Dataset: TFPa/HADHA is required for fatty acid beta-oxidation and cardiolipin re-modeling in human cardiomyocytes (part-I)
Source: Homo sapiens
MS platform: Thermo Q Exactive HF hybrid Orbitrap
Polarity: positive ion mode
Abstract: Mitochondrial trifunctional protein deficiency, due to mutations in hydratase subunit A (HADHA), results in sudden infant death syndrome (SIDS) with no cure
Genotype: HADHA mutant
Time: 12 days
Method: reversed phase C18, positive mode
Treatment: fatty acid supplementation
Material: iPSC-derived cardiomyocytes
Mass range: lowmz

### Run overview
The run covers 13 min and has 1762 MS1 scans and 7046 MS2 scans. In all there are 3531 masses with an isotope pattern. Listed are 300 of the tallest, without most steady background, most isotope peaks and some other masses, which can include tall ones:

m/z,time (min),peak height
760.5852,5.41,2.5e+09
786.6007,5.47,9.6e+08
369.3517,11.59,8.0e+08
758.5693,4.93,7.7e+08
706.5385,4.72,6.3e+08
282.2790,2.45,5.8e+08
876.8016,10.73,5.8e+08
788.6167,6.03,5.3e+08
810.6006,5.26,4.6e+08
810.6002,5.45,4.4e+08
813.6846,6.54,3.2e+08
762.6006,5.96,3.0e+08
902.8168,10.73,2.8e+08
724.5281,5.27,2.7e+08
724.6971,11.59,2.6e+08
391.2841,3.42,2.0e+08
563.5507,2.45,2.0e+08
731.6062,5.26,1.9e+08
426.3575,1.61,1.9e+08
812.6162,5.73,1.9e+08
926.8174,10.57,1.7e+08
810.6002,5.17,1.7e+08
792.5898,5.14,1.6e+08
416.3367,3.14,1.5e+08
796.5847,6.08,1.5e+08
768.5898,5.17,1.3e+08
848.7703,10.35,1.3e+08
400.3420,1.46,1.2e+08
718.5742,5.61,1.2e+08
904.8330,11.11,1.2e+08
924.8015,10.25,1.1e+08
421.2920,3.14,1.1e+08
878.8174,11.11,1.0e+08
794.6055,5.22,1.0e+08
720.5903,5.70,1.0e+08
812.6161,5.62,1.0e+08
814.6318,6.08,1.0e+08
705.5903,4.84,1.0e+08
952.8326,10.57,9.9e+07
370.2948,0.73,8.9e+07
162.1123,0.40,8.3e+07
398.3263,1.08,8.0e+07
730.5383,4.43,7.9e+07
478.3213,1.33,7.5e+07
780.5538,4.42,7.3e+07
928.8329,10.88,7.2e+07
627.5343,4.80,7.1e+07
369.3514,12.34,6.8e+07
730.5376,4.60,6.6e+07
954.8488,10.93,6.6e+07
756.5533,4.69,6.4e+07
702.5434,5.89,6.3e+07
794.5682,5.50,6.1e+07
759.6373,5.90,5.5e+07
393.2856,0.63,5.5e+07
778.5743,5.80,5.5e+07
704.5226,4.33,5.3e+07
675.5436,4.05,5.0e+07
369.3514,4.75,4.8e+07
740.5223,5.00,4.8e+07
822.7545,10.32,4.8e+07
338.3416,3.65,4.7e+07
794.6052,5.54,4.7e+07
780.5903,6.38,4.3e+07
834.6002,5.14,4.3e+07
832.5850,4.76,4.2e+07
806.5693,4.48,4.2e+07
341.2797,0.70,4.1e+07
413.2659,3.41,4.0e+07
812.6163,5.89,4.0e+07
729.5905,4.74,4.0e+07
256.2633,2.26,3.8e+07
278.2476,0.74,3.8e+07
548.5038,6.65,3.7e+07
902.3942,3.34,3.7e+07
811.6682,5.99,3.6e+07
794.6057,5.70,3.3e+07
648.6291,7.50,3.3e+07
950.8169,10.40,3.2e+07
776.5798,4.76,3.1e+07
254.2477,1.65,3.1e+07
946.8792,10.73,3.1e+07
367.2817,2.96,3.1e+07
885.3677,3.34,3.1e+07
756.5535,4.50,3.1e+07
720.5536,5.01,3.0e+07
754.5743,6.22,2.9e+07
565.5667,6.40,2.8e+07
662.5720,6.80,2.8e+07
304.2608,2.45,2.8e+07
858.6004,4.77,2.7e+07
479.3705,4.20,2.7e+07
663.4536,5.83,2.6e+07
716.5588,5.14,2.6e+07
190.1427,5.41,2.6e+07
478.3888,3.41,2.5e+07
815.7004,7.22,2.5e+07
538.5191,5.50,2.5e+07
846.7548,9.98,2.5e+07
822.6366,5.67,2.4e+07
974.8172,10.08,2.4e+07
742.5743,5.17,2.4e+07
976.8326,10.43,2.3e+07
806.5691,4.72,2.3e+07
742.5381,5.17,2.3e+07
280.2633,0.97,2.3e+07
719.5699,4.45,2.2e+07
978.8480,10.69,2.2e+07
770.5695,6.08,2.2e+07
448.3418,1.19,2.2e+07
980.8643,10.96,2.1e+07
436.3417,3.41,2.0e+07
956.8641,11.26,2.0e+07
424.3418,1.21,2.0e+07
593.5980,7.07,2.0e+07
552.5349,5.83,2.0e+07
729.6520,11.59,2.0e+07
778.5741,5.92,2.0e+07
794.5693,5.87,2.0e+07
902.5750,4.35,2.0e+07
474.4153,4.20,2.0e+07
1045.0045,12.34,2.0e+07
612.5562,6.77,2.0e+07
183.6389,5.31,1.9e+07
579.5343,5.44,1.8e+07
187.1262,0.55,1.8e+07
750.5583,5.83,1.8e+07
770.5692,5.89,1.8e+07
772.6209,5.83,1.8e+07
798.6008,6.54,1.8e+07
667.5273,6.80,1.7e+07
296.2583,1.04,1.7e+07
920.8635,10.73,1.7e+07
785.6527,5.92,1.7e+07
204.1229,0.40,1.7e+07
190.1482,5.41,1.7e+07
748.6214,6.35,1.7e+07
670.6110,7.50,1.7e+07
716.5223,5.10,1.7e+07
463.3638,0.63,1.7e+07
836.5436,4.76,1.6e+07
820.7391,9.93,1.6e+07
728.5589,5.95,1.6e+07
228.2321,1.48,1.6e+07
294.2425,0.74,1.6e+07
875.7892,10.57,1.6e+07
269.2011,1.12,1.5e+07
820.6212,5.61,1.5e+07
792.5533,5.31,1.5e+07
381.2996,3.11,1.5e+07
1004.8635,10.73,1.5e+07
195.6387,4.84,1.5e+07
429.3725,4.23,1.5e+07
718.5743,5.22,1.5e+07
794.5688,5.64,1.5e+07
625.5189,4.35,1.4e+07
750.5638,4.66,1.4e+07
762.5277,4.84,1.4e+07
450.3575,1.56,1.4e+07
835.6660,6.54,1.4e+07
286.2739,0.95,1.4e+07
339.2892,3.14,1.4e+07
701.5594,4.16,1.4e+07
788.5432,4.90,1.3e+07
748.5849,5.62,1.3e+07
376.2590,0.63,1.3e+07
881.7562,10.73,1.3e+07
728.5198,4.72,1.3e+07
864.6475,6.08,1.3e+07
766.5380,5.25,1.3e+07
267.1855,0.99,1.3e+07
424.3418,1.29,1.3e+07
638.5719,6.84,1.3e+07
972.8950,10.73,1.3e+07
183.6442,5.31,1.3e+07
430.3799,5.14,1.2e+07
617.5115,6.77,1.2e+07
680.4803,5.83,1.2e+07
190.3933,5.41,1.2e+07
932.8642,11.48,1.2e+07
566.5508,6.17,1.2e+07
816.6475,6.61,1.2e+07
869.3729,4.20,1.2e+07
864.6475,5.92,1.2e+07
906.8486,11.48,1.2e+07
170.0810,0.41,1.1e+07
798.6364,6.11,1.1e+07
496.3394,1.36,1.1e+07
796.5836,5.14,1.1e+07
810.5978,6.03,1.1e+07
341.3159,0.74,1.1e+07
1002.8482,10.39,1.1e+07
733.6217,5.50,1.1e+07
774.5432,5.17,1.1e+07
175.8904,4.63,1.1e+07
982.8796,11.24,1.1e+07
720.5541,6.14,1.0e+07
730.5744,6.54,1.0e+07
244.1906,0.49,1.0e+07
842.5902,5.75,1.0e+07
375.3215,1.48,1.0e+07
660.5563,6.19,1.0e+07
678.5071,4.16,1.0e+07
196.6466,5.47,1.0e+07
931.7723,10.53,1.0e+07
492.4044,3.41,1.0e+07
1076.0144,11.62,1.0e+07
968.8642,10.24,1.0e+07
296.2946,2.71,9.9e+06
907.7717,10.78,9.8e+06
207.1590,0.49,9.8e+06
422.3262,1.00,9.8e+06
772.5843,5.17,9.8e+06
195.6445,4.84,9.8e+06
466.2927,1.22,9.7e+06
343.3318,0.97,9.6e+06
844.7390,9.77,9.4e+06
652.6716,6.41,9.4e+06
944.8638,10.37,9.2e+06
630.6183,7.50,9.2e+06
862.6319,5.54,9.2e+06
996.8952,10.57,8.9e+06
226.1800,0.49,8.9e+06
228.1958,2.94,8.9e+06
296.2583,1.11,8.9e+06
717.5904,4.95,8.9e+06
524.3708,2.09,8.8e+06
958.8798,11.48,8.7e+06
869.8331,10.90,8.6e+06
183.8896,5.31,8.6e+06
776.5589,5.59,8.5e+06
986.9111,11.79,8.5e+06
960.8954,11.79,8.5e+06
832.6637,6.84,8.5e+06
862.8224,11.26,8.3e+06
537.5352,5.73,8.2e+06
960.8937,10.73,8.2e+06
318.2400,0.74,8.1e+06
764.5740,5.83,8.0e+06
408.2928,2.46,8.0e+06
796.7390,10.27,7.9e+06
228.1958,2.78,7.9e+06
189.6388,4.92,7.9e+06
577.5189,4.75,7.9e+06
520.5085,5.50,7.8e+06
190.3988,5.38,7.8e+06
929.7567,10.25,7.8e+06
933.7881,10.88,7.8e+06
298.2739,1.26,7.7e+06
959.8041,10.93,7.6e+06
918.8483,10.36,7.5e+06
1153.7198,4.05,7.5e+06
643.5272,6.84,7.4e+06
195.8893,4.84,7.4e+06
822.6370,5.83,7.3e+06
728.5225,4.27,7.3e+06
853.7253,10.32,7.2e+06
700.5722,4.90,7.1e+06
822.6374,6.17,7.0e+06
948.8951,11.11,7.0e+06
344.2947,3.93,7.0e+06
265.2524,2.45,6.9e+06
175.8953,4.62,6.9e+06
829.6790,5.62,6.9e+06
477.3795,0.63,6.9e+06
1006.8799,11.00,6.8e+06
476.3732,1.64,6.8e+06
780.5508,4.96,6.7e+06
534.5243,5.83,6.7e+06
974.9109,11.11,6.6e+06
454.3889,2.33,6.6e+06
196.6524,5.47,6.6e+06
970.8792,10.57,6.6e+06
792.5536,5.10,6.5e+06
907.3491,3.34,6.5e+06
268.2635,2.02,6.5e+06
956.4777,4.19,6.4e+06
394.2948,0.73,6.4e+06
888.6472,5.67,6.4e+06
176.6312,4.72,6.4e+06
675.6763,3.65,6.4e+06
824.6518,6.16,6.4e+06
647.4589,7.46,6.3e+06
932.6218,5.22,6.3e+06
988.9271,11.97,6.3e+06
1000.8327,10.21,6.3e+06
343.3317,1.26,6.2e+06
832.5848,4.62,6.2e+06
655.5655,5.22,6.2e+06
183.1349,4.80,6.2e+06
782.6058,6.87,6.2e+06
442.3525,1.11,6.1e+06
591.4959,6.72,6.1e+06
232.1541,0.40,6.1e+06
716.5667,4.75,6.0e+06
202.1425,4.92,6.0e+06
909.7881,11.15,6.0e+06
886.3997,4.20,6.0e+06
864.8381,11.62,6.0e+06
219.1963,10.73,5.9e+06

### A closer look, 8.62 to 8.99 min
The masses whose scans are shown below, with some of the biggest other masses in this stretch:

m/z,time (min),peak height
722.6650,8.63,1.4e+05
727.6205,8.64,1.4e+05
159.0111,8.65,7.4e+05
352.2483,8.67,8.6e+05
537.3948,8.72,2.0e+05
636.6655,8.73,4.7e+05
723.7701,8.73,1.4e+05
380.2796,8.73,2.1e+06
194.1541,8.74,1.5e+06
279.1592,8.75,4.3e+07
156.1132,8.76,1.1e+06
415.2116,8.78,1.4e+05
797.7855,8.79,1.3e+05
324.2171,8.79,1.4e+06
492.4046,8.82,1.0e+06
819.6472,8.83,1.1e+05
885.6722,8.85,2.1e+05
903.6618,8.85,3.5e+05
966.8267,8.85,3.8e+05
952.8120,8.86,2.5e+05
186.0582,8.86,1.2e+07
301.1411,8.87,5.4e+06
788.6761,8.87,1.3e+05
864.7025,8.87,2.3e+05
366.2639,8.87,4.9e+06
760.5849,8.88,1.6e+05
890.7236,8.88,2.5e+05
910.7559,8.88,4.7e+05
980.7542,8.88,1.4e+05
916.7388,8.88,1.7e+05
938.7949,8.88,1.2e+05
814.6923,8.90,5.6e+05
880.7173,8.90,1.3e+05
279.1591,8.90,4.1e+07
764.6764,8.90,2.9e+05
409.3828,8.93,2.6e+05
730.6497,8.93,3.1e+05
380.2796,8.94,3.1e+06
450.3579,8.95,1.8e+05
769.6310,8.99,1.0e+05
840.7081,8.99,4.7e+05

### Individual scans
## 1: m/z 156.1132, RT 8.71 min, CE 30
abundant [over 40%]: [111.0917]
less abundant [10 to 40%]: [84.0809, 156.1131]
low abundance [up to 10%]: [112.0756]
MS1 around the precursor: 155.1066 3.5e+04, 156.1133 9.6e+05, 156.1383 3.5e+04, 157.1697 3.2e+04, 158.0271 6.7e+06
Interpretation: Likely formula C7H13N3O ([M+H]+, ion C7H14N3O+). Confidence 0.71. Class: Carboxylic acids and derivatives.
Annotated peaks:
- 84.0809 C5H10N+
- 111.0917 C6H11N2+
- 112.0756 C6H10NO+
- 156.1131 precursor

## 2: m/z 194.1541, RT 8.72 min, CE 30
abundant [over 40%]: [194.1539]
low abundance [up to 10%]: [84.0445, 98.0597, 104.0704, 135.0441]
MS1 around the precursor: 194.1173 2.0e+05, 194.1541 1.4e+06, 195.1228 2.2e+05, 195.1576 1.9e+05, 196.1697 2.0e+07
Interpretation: Best ion formula, uncertain: C12H20NO+. This spectrum alone may not be enough to confirm it.

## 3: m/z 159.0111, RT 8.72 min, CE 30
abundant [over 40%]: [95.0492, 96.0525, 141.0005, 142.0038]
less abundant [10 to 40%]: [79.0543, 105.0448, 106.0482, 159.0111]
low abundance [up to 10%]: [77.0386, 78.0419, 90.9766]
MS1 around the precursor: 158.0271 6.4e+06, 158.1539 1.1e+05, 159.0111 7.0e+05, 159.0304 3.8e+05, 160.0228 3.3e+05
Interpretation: Benzenesulfonic acid, O=S(=O)(O)c1ccccc1; C6H6O3S, [M+H]+. No standard was run.

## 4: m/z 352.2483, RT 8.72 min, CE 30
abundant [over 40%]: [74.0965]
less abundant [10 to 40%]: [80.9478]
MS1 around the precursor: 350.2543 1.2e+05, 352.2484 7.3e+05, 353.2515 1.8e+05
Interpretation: Best ion formula, uncertain: C20H34NO4+. Confidence 0.63.
Annotated peaks:
- 74.0965 C4H12N+

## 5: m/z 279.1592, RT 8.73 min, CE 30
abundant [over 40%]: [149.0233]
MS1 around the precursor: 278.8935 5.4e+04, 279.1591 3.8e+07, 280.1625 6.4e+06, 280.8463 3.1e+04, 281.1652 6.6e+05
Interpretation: Likely formula C16H22O4 ([M+H]+, ion C16H23O4+). Confidence 0.72. Class: Benzene and substituted derivatives.
Annotated peaks:
- 149.0233 C8H5O3+
Chance of each structure for C16H22O4 [M+H]+:
- Dibutyl phthalate, CCCCOC(=O)c1ccccc1C(=O)OCCCC 38%
- Diisobutyl phthalate, CC(C)COC(=O)c1ccccc1C(=O)OCC(C)C 8%
- Octyl hydrogen phthalate, CCCCCCCCOC(=O)c1ccccc1C(=O)O 5%
- something else 49%

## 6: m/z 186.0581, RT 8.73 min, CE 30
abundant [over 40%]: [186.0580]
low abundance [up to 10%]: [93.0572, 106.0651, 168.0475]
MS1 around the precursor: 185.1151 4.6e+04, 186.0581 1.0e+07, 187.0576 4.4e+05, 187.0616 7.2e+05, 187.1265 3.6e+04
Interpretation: Best ion formula, uncertain: C8H12NO2S+. This spectrum alone may not be enough to confirm it. Confidence 0.82.
Annotated peaks:
- 93.0572 C6H7N+•
- 106.0651 C7H8N+
- 168.0475 C8H10NOS+
- 186.0580 precursor

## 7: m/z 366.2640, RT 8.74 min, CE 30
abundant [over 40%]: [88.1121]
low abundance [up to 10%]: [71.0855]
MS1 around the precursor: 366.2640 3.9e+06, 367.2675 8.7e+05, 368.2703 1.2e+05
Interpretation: Best ion formula, uncertain: C21H36NO4+. Confidence 0.74.
Annotated peaks:
- 71.0855 C5H11+
- 88.1121 C5H14N+

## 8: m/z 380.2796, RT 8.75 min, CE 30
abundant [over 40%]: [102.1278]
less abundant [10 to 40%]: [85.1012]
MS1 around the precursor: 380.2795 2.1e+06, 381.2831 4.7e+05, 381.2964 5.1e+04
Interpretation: Best ion formula, uncertain: C22H38NO4+. Confidence 0.74.
Annotated peaks:
- 85.1012 C6H13+
- 102.1278 C6H16N+

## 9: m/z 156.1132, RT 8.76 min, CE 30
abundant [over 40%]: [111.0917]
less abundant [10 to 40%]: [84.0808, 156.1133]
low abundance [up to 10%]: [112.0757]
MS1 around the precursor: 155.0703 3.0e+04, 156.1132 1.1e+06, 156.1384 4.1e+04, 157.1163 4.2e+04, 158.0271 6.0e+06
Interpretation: Likely formula C7H13N3O ([M+H]+, ion C7H14N3O+). Confidence 0.71. Class: Carboxylic acids and derivatives.
Annotated peaks:
- 84.0808 C5H10N+
- 111.0917 C6H11N2+
- 112.0757 C6H10NO+
- 156.1133 precursor

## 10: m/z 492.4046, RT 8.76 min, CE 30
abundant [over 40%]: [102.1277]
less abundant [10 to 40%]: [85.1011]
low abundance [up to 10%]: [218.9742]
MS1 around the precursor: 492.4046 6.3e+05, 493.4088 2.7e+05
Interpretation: Best ion formula, uncertain: C30H54NO4+. Confidence 0.69.
Annotated peaks:
- 85.1011 C6H13+
- 102.1277 C6H16N+

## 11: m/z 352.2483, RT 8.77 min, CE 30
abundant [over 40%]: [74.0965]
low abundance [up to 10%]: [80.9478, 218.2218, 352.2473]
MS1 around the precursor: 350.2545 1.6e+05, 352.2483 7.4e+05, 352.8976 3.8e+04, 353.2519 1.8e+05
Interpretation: Best ion formula, uncertain: C20H34NO4+. This scan alone may not settle the call. Confidence 0.90.
Annotated peaks:
- 74.0965 C4H12N+
- 352.2473 precursor

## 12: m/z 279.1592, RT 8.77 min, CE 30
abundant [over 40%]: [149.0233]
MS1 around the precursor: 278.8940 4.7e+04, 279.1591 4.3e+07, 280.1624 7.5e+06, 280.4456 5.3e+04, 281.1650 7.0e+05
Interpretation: [M+H]+ of C16H22O4; a weak lead is Dibutyl phthalate, CCCCOC(=O)c1ccccc1C(=O)OCCCC or something close to it. Confidence 0.57. Class: Benzene and substituted derivatives.
Annotated peaks:
- 149.0233 C8H5O3+
Chance of each structure for C16H22O4 [M+H]+:
- Dibutyl phthalate, CCCCOC(=O)c1ccccc1C(=O)OCCCC 44%
- Diisobutyl phthalate, CC(C)COC(=O)c1ccccc1C(=O)OCC(C)C 5%
- Octyl hydrogen phthalate, CCCCCCCCOC(=O)c1ccccc1C(=O)O 4%
- Butyl isobutyl phthalate, CCCCOC(=O)c1ccccc1C(=O)OCC(C)C 3%
- something else 44%

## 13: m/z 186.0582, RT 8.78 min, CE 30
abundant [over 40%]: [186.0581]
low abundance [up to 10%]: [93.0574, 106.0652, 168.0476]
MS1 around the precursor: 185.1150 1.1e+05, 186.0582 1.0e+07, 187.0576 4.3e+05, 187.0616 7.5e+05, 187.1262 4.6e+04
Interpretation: Best ion formula, uncertain: C8H12NO2S+. This spectrum alone may not be enough to confirm it. Confidence 0.82.
Annotated peaks:
- 93.0574 C6H7N+•
- 106.0652 C7H8N+
- 168.0476 C8H10NOS+
- 186.0581 precursor

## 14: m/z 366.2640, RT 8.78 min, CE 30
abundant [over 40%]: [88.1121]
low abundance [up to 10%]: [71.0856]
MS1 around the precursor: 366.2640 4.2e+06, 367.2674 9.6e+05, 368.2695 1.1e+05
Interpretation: Best ion formula, uncertain: C21H36NO4+. Confidence 0.74.
Annotated peaks:
- 71.0856 C5H11+
- 88.1121 C5H14N+

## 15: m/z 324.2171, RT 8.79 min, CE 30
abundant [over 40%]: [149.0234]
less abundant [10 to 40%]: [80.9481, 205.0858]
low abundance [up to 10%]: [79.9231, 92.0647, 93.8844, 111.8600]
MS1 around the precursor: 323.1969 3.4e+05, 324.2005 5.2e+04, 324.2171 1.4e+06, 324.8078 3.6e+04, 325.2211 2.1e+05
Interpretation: Likely formula C18H26O4 ([M+NH4]+, ion C18H30NO4+). Confidence 0.97. Class: Benzene and substituted derivatives.
Annotated peaks:
- 149.0234 C8H5O3+
Chance of each structure for C18H26O4 [M+NH4]+:
- 1-O-butyl 2-O-hexyl benzene-1,2-dicarboxylate, CCCCCCOC(=O)c1ccccc1C(=O)OCCCC 12%
- something else 88%

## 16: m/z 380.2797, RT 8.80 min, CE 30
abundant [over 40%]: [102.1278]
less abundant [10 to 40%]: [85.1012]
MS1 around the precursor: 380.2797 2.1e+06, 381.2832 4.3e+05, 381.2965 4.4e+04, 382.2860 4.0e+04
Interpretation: Best ion formula, uncertain: C22H38NO4+. Confidence 0.74.
Annotated peaks:
- 85.1012 C6H13+
- 102.1278 C6H16N+

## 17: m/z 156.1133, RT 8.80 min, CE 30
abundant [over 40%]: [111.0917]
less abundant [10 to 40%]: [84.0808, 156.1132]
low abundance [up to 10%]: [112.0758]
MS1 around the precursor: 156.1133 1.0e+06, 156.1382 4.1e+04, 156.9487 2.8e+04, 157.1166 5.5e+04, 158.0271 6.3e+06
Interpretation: Likely formula C7H13N3O ([M+H]+, ion C7H14N3O+). Confidence 0.71. Class: Carboxylic acids and derivatives.
Annotated peaks:
- 84.0808 C5H10N+
- 111.0917 C6H11N2+
- 112.0758 C6H10NO+
- 156.1132 precursor

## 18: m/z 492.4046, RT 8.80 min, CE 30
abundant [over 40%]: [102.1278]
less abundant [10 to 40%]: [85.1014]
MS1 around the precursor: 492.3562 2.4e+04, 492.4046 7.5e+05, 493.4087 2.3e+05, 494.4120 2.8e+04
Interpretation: Best ion formula, uncertain: C30H54NO4+. Confidence 0.76.
Annotated peaks:
- 85.1014 C6H13+
- 102.1278 C6H16N+

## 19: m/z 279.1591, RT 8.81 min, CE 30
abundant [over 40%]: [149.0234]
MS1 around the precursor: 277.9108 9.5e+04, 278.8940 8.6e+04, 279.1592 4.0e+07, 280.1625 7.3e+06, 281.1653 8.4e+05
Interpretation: [M+H]+ of C16H22O4; a weak lead is Dibutyl phthalate, CCCCOC(=O)c1ccccc1C(=O)OCCCC or something close to it. Confidence 0.57. Class: Benzene and substituted derivatives.
Annotated peaks:
- 149.0234 C8H5O3+
Chance of each structure for C16H22O4 [M+H]+:
- Dibutyl phthalate, CCCCOC(=O)c1ccccc1C(=O)OCCCC 44%
- Diisobutyl phthalate, CC(C)COC(=O)c1ccccc1C(=O)OCC(C)C 6%
- Octyl hydrogen phthalate, CCCCCCCCOC(=O)c1ccccc1C(=O)O 5%
- something else 45%

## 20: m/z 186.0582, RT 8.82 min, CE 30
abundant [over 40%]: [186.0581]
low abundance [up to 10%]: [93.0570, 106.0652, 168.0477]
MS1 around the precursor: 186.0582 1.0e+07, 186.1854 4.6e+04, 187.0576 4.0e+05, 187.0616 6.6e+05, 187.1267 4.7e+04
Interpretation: Best ion formula, uncertain: C8H12NO2S+. This spectrum alone may not be enough to confirm it. Confidence 0.82.
Annotated peaks:
- 93.0570 C6H7N+•
- 106.0652 C7H8N+
- 168.0477 C8H10NOS+
- 186.0581 precursor

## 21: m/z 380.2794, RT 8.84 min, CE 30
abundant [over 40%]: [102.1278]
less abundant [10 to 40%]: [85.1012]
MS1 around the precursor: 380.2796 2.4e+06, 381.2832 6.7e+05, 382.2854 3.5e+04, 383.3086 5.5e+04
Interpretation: Best ion formula, uncertain: C22H38NO4+. Confidence 0.79.
Annotated peaks:
- 85.1012 C6H13+
- 102.1278 C6H16N+

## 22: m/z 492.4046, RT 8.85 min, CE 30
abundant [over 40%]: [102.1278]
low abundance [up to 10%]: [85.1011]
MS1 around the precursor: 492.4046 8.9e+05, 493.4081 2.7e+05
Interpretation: Best ion formula, uncertain: C30H54NO4+. Confidence 0.69.
Annotated peaks:
- 85.1011 C6H13+
- 102.1278 C6H16N+

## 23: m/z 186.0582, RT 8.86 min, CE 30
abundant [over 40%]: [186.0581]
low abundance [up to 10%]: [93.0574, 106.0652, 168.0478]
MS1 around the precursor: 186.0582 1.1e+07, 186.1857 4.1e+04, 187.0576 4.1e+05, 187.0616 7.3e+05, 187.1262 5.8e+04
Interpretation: Best ion formula, uncertain: C8H12NO2S+. This spectrum alone may not be enough to confirm it. Confidence 0.82.
Annotated peaks:
- 93.0574 C6H7N+•
- 106.0652 C7H8N+
- 168.0478 C8H10NOS+
- 186.0581 precursor

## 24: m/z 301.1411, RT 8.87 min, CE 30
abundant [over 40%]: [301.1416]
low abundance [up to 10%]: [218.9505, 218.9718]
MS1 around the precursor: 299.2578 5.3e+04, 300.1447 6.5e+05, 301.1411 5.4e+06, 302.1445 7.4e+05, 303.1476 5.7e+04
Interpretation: Ion formula C16H22NaO4+; adduct and structure open. This scan alone may not settle the call.

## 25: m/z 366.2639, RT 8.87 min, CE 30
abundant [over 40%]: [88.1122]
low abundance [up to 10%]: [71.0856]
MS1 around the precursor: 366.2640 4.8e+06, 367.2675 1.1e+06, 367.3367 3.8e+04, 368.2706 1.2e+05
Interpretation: Best ion formula, uncertain: C21H36NO4+. Confidence 0.74.
Annotated peaks:
- 71.0856 C5H11+
- 88.1122 C5H14N+

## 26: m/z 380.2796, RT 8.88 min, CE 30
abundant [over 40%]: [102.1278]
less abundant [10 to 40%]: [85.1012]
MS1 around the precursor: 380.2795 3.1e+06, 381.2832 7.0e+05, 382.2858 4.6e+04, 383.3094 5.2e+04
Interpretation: Best ion formula, uncertain: C22H38NO4+. Confidence 0.86.
Annotated peaks:
- 85.1012 C6H13+
- 102.1278 C6H16N+

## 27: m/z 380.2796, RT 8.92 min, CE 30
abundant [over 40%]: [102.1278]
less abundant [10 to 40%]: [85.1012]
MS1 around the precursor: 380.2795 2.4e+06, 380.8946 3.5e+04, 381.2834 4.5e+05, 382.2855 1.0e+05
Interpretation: Ion formula C22H38NO4+; adduct and structure open. This scan alone may not settle the call. Confidence 0.93.
Annotated peaks:
- 85.1012 C6H13+
- 102.1278 C6H16N+

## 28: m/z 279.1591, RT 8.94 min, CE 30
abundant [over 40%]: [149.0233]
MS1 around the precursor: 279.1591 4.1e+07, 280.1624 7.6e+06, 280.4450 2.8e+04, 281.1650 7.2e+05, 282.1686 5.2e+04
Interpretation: [M+H]+ of C16H22O4; a weak lead is Dibutyl phthalate, CCCCOC(=O)c1ccccc1C(=O)OCCCC or something close to it. Confidence 0.57. Class: Benzene and substituted derivatives.
Annotated peaks:
- 149.0233 C8H5O3+
Chance of each structure for C16H22O4 [M+H]+:
- Dibutyl phthalate, CCCCOC(=O)c1ccccc1C(=O)OCCCC 44%
- Diisobutyl phthalate, CC(C)COC(=O)c1ccccc1C(=O)OCC(C)C 6%
- Octyl hydrogen phthalate, CCCCCCCCOC(=O)c1ccccc1C(=O)O 5%
- something else 45%

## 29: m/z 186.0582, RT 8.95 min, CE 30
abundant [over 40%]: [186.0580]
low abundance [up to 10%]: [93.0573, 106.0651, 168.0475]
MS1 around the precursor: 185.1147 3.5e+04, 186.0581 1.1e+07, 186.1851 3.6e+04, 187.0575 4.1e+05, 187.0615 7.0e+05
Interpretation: Best ion formula, uncertain: C8H12NO2S+. This spectrum alone may not be enough to confirm it. Confidence 0.81.
Annotated peaks:
- 93.0573 C6H7N+•
- 106.0651 C7H8N+
- 168.0475 C8H10NOS+
- 186.0580 precursor

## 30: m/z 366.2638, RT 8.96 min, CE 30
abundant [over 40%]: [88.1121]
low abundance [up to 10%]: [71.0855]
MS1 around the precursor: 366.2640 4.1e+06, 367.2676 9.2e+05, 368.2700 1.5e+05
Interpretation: Best ion formula, uncertain: C21H36NO4+. Confidence 0.74.
Annotated peaks:
- 71.0855 C5H11+
- 88.1121 C5H14N+

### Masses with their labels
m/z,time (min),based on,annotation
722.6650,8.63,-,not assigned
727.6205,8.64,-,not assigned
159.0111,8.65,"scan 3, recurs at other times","likely Benzenesulfonic acid, C6H6O3S [M+H]+, usually a lab contaminant (perhaps background, or a peak's tail)"
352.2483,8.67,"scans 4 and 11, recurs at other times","tentatively C20H34NO4+ (perhaps background, or a peak's tail)"
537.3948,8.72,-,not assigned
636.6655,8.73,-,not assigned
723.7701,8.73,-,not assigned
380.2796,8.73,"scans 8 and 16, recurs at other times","tentatively C22H38NO4+ (perhaps background, or a peak's tail)"
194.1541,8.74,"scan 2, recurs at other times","tentatively C12H20NO+ (perhaps background, or a peak's tail)"
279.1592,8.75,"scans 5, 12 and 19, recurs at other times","tentatively Dibutyl phthalate or an isomer, C16H22O4 [M+H]+, usually a lab contaminant (perhaps background, or a peak's tail)"
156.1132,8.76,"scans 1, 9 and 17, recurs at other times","probably C7H13N3O [M+H]+ (perhaps background, or a peak's tail)"
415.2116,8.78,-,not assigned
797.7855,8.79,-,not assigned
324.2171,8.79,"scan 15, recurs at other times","probably C18H26O4 [M+NH4]+ (perhaps background, or a peak's tail)"
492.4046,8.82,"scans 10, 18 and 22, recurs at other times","tentatively C30H54NO4+ (perhaps background, or a peak's tail)"
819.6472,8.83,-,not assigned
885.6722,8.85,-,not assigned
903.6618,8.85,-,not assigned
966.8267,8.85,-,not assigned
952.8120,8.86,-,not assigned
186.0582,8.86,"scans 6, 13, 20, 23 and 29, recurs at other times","tentatively C8H12NO2S+ (perhaps background, or a peak's tail)"
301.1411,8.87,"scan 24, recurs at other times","probably C16H22NaO4+ (perhaps background, or a peak's tail)"
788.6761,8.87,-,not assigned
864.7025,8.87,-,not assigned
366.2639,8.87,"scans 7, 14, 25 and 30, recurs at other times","tentatively C21H36NO4+ (perhaps background, or a peak's tail)"
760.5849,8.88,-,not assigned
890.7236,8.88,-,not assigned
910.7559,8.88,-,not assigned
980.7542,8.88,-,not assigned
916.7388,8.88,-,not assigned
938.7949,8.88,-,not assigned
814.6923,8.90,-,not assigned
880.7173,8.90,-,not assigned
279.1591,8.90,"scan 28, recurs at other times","tentatively Dibutyl phthalate or an isomer, C16H22O4 [M+H]+, usually a lab contaminant (perhaps background, or a peak's tail)"
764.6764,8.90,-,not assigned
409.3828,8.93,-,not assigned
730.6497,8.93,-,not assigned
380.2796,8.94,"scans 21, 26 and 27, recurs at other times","tentatively C22H38NO4+ (perhaps background, or a peak's tail)"
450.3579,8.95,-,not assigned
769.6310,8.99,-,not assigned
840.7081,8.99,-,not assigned